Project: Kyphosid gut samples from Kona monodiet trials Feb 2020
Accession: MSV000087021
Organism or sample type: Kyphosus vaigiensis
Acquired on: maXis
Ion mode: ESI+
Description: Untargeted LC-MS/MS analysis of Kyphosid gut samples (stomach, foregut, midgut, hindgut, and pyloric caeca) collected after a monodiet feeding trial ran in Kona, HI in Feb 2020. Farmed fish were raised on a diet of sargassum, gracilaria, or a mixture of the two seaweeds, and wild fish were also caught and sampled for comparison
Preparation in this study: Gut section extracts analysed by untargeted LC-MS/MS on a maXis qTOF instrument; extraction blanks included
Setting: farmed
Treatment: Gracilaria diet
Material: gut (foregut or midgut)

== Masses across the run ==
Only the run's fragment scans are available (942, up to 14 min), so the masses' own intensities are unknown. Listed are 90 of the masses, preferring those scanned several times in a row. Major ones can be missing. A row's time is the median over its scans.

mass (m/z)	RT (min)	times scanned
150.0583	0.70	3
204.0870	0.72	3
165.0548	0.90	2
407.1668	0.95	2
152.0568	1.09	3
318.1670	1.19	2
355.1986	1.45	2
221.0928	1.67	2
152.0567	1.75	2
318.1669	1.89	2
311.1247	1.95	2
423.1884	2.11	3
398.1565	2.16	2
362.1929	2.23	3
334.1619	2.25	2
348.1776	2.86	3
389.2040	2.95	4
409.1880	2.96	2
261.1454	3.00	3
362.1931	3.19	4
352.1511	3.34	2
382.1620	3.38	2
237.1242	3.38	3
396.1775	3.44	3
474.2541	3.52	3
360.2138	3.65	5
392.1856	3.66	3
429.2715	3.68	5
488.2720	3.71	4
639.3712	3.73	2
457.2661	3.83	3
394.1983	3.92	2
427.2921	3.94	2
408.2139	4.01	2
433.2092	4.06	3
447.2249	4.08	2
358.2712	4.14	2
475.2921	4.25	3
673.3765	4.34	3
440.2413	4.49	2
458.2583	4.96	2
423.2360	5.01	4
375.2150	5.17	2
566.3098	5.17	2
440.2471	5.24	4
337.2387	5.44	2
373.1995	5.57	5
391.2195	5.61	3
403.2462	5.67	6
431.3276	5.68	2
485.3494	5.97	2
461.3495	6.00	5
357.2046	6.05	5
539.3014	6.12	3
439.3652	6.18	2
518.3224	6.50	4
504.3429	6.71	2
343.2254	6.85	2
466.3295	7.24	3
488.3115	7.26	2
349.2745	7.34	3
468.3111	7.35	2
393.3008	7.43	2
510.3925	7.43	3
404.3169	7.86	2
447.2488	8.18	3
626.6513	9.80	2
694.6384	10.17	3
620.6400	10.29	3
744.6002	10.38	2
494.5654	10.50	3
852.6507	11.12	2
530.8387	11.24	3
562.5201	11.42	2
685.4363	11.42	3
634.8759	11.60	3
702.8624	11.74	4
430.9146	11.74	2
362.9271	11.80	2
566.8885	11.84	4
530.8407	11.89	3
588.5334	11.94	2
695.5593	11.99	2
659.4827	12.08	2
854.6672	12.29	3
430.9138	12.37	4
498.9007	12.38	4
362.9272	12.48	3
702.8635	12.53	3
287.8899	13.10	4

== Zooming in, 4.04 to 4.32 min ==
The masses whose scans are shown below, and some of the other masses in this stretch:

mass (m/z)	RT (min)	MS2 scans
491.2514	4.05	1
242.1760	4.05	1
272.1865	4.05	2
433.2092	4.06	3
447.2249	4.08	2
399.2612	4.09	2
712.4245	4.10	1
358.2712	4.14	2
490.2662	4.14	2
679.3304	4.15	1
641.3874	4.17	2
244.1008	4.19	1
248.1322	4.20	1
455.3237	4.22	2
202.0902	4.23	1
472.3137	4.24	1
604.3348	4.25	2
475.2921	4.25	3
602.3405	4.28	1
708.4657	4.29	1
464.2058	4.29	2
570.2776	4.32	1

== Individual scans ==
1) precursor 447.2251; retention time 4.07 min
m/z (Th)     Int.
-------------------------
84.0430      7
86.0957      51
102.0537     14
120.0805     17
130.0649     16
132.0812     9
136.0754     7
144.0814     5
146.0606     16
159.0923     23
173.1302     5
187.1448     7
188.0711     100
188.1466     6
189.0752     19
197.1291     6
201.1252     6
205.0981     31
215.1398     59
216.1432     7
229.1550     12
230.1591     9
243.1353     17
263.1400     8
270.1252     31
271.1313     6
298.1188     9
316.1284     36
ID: Ion C22H31N4O6+, likely [M+H]+ of C22H30N4O6; structure open.
Structure candidates for C22H30N4O6 [M+H]+, most likely first:
CC(C)CC(N)C(=O)NC(CCC(=O)O)C(=O)NC(Cc1c[nH]c2ccccc12)C(=O)O 0.46
Neogen, CCC(C)C(N)C(=O)NC(CCC(=O)O)C(=O)NC(Cc1c[nH]c2ccccc12)C(=O)O 0.15
not listed 0.39
Peak formulas, by exact mass:
316.1284 C16H18N3O4+
298.1188 C16H16N3O3+
270.1252 C17H18O3+•
243.1353 C14H17N3O+•
229.1550 C11H21N2O3+
188.0711 C11H10NO2+
146.0606 C9H8NO+
144.0814 C10H10N+
136.0754 C8H10NO+
132.0812 C9H10N+
130.0649 C9H8N+
120.0805 C8H10N+
86.0957 C5H12N+

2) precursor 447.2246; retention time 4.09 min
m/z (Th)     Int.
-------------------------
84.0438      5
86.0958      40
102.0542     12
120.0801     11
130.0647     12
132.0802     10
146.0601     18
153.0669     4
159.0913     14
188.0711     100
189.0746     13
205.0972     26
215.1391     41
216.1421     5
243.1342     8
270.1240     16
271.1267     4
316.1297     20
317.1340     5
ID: Ion C22H31N4O6+, likely [M+H]+ of C22H30N4O6; structure open. Class: Polypeptides.
Structure candidates for C22H30N4O6 [M+H]+, most likely first:
CC(C)CC(N)C(=O)NC(CCC(=O)O)C(=O)NC(Cc1c[nH]c2ccccc12)C(=O)O 0.46
Neogen, CCC(C)C(N)C(=O)NC(CCC(=O)O)C(=O)NC(Cc1c[nH]c2ccccc12)C(=O)O 0.15
not listed 0.39
Peak formulas, by exact mass:
270.1240 C15H16N3O2+
243.1342 C11H19N2O4+
215.1391 C10H19N2O3+
205.0972 C11H13N2O2+
188.0711 C11H10NO2+
159.0913 C10H11N2+
146.0601 C9H8NO+
132.0802 C9H10N+
130.0647 C9H8N+
120.0801 C8H10N+
102.0542 C4H8NO2+
86.0958 C5H12N+
84.0438 C4H6NO+

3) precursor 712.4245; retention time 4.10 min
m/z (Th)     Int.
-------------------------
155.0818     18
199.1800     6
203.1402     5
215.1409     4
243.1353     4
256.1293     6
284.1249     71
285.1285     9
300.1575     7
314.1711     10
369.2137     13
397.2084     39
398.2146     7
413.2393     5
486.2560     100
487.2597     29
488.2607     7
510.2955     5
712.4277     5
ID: Ion C33H58N7O10+, likely [M+H]+ of C33H57N7O10; structure open.
Peak formulas, by exact mass:
712.4277 precursor
413.2393 C19H33N4O6+
397.2084 C18H29N4O6+
284.1249 C13H14N7O+
243.1353 C12H15N6+
199.1800 C11H23N2O+
155.0818 C7H11N2O2+

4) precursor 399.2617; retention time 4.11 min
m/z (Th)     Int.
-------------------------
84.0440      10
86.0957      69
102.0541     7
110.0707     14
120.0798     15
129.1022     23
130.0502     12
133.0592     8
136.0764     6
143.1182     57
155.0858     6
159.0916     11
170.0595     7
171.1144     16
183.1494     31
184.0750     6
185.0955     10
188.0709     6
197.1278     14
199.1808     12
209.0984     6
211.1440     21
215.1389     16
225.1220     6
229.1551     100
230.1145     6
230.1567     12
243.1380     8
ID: Ion C19H35N4O5+, likely [M+H]+ of C19H34N4O5; structure open.
Structure candidates for C19H34N4O5 [M+H]+, most likely first:
CCC(C)C(NC(=O)C1CCCN1C(=O)C(NC(=O)C(C)N)C(C)C)C(=O)O 0.12
not listed 0.88
Peak formulas, by exact mass:
243.1380 C16H19O2+
229.1551 C11H21N2O3+
225.1220 C11H17N2O3+
215.1389 C10H19N2O3+
211.1440 C11H19N2O2+
199.1808 C11H23N2O+
197.1278 C10H17N2O2+
188.0709 C11H10NO2+
185.0955 C13H13O+
184.0750 C12H10NO+
183.1494 C10H19N2O+
170.0595 C11H8NO+
159.0916 C10H11N2+
155.0858 C12H11+
143.1182 C7H15N2O+
130.0502 C5H8NO3+
129.1022 C6H13N2O+
120.0798 C8H10N+
110.0707 C5H8N3+
102.0541 C4H8NO2+
86.0957 C5H12N+
84.0440 C4H6NO+

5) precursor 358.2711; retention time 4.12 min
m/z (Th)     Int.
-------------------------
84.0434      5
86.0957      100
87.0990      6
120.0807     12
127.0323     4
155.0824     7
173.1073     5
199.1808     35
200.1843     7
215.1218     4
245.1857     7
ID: Ion C18H36N3O4+, likely [M+H]+ of C18H35N3O4; structure open.
Structure candidates for C18H35N3O4 [M+H]+, most likely first:
Leu-leu-leu, CC(C)CC(N)C(=O)NC(CC(C)C)C(=O)NC(CC(C)C)C(=O)O 0.15
Ile-Ile-Ile, CCC(C)C(N)C(=O)NC(C(=O)NC(C(=O)O)C(C)CC)C(C)CC 0.04
not listed 0.81
Peak formulas, by exact mass:
245.1857 C12H25N2O3+
199.1808 C11H23N2O+
173.1073 C11H13N2+
120.0807 C8H10N+
86.0957 C5H12N+
84.0434 C4H6NO+

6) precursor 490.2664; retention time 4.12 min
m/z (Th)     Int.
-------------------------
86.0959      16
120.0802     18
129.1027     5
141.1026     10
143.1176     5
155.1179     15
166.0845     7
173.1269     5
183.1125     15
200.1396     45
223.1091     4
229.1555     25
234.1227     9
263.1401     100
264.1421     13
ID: Ion C24H36N5O6+, likely [M+H]+ of C24H35N5O6; structure open.
Peak formulas, by exact mass:
263.1401 C17H17N3+•
234.1227 C12H16N3O2+
200.1396 C9H18N3O2+
183.1125 C9H15N2O2+
155.1179 C8H15N2O+
143.1176 C7H15N2O+
141.1026 C7H13N2O+
129.1027 C6H13N2O+
120.0802 C8H10N+
86.0959 C5H12N+

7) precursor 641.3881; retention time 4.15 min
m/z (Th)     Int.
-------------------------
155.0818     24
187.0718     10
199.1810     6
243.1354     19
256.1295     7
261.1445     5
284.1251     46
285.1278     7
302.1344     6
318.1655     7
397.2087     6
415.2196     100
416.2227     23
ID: Ion C30H53N6O9+, likely [M+H]+ of C30H52N6O9; structure open.
Peak formulas, by exact mass:
318.1655 C13H24N3O6+
302.1344 C12H20N3O6+
256.1295 C11H18N3O4+
243.1354 C12H15N6+
199.1810 C11H23N2O+
155.0818 C7H11N2O2+

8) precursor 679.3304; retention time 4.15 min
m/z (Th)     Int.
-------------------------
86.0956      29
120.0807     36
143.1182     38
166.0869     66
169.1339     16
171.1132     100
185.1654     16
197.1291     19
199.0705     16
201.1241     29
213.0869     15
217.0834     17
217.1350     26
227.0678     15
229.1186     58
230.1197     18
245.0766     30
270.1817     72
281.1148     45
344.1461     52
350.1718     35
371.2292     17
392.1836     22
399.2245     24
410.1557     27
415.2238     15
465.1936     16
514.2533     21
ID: Tentative composition C31H47N6O11+.
Peak formulas, by exact mass:
514.2533 C27H36N3O7+
465.1936 C16H29N6O10+
415.2238 C23H31N2O5+
410.1557 C18H24N3O8+
392.1836 C24H26NO4+
281.1148 C14H13N6O+
227.0678 C10H7N6O+
217.0834 C9H9N6O+
199.0705 C8H11N2O4+
185.1654 C10H21N2O+
171.1132 C8H15N2O2+
169.1339 C9H17N2O+
143.1182 C7H15N2O+
120.0807 C8H10N+
86.0956 C5H12N+

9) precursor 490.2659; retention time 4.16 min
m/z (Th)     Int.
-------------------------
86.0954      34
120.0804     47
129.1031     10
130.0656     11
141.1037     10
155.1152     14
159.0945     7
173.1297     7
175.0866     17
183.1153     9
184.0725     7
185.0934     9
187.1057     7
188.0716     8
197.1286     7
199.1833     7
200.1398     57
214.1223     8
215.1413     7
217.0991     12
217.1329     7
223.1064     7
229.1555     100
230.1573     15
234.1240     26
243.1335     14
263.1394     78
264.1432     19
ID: Ion C24H36N5O6+, likely [M+H]+ of C24H35N5O6; structure open.
Peak formulas, by exact mass:
263.1394 C14H19N2O3+
243.1335 C11H19N2O4+
234.1240 C12H16N3O2+
223.1064 C11H15N2O3+
217.1329 C13H17N2O+
214.1223 C14H16NO+
197.1286 C10H17N2O2+
175.0866 C10H11N2O+
130.0656 C9H8N+
120.0804 C8H10N+
86.0954 C5H12N+

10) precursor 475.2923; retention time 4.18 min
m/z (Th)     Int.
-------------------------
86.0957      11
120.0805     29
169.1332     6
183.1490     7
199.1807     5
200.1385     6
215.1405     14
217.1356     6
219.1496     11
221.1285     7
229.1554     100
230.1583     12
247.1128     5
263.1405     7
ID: Ion C25H39N4O5+, likely [M+H]+ of C25H38N4O5; structure open.

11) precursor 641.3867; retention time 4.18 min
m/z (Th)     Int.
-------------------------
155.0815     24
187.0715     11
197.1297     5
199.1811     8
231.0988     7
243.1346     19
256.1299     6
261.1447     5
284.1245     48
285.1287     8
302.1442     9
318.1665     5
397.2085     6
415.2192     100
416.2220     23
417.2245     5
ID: Ion C30H53N6O9+, likely [M+H]+ of C30H52N6O9; structure open.
Peak formulas, by exact mass:
243.1346 C12H15N6+
231.0988 C10H11N6O+
155.0815 C7H11N2O2+

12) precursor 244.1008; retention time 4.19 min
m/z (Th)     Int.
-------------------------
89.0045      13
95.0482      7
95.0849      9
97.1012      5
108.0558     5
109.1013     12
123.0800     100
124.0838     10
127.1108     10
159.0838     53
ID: Tentative composition C11H18NO3S+.
Peak formulas, by exact mass:
159.0838 C8H15OS+ loss of C3H3NO2
127.1108 C8H15O+
123.0800 C8H11O+
109.1013 C8H13+
97.1012 C7H13+
95.0849 C7H11+
95.0482 C6H7O+
89.0045 C3H5OS+

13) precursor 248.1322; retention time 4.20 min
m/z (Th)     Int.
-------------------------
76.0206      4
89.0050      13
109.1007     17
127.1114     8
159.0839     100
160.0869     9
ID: Ion formula C11H22NO3S+; adduct and structure open. Class: Carboxylic acids and derivatives.
Peak formulas, by exact mass:
159.0839 C8H15OS+ loss of C3H7NO2
127.1114 C8H15O+
109.1007 C8H13+
89.0050 C3H5OS+
76.0206 C2H6NS+

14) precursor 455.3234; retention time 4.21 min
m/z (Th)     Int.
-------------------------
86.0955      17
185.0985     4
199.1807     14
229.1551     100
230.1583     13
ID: Ion formula C23H43N4O5+; adduct and structure open. Class: Polypeptides.
Peak formulas, by exact mass:
229.1551 C11H21N2O3+
199.1807 C11H23N2O+
86.0955 C5H12N+

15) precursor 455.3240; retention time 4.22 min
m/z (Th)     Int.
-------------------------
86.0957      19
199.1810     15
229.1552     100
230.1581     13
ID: Ion formula C23H43N4O5+; adduct and structure open. Class: Polypeptides.
Peak formulas, by exact mass:
229.1552 C11H21N2O3+
86.0957 C5H12N+

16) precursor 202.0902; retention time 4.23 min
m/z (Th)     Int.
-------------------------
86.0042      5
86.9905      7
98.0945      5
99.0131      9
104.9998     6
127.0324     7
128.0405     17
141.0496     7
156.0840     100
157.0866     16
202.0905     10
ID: Tentative composition C9H16NO2S+.
Peak formulas, by exact mass:
202.0905 precursor
156.0840 C8H14NS+ loss of CH2O2
104.9998 C3H5O2S+ loss of C6H11N
86.9905 C3H3OS+

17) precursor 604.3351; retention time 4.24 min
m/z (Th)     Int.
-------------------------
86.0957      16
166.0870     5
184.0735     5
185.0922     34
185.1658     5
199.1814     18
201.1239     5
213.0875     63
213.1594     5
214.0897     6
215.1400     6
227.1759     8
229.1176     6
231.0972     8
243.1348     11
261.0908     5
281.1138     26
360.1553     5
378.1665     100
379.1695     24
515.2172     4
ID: Ion C30H46N5O8+, likely [M+H]+ of C30H45N5O8; structure open.
Peak formulas, by exact mass:
360.1553 C18H22N3O5+
281.1138 C13H17N2O5+
261.0908 C18H13O2+
231.0972 C9H15N2O5+
229.1176 C10H17N2O4+
227.1759 C12H23N2O2+
213.1594 C11H21N2O2+
213.0875 C9H13N2O4+
185.0922 C8H13N2O3+
86.0957 C5H12N+

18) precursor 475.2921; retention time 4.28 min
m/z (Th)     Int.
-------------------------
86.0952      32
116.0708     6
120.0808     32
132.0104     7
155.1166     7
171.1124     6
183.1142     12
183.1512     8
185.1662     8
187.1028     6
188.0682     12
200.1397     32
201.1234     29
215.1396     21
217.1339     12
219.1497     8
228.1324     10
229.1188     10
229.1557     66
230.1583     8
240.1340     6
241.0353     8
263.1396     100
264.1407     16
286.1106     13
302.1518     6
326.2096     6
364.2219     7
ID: Tentative composition C25H39N4O5+.
Peak formulas, by exact mass:
364.2219 C19H30N3O4+
263.1396 C14H19N2O3+
240.1340 C11H18N3O3+
229.1557 C14H19N3+•
229.1188 C10H17N2O4+
219.1497 C13H19N2O+
217.1339 C13H17N2O+
201.1234 C9H17N2O3+
200.1397 C9H18N3O2+
171.1124 C8H15N2O2+
155.1166 C8H15N2O+
120.0808 C8H10N+
116.0708 C5H10NO2+

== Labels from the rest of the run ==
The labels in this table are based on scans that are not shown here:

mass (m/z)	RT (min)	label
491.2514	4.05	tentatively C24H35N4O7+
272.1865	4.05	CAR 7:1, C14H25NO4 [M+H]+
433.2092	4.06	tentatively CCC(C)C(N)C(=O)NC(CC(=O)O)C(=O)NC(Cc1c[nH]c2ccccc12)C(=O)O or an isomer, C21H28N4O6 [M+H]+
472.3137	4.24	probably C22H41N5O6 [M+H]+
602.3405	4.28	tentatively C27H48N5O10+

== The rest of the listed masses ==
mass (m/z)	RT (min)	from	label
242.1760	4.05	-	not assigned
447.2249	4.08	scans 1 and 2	probably C22H30N4O6 [M+H]+
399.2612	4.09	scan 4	probably C19H34N4O5 [M+H]+
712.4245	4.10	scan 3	probably C33H57N7O10 [M+H]+
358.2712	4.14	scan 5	probably C18H35N3O4 [M+H]+
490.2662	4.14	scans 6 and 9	probably C24H35N5O6 [M+H]+
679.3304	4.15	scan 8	tentatively C31H47N6O11+
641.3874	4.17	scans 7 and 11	probably C30H52N6O9 [M+H]+
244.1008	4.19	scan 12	tentatively C11H18NO3S+
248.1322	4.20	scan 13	C11H22NO3S+
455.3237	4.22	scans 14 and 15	C23H43N4O5+
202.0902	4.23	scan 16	tentatively C9H16NO2S+
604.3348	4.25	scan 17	probably C30H45N5O8 [M+H]+
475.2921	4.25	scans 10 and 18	probably C25H38N4O5 [M+H]+
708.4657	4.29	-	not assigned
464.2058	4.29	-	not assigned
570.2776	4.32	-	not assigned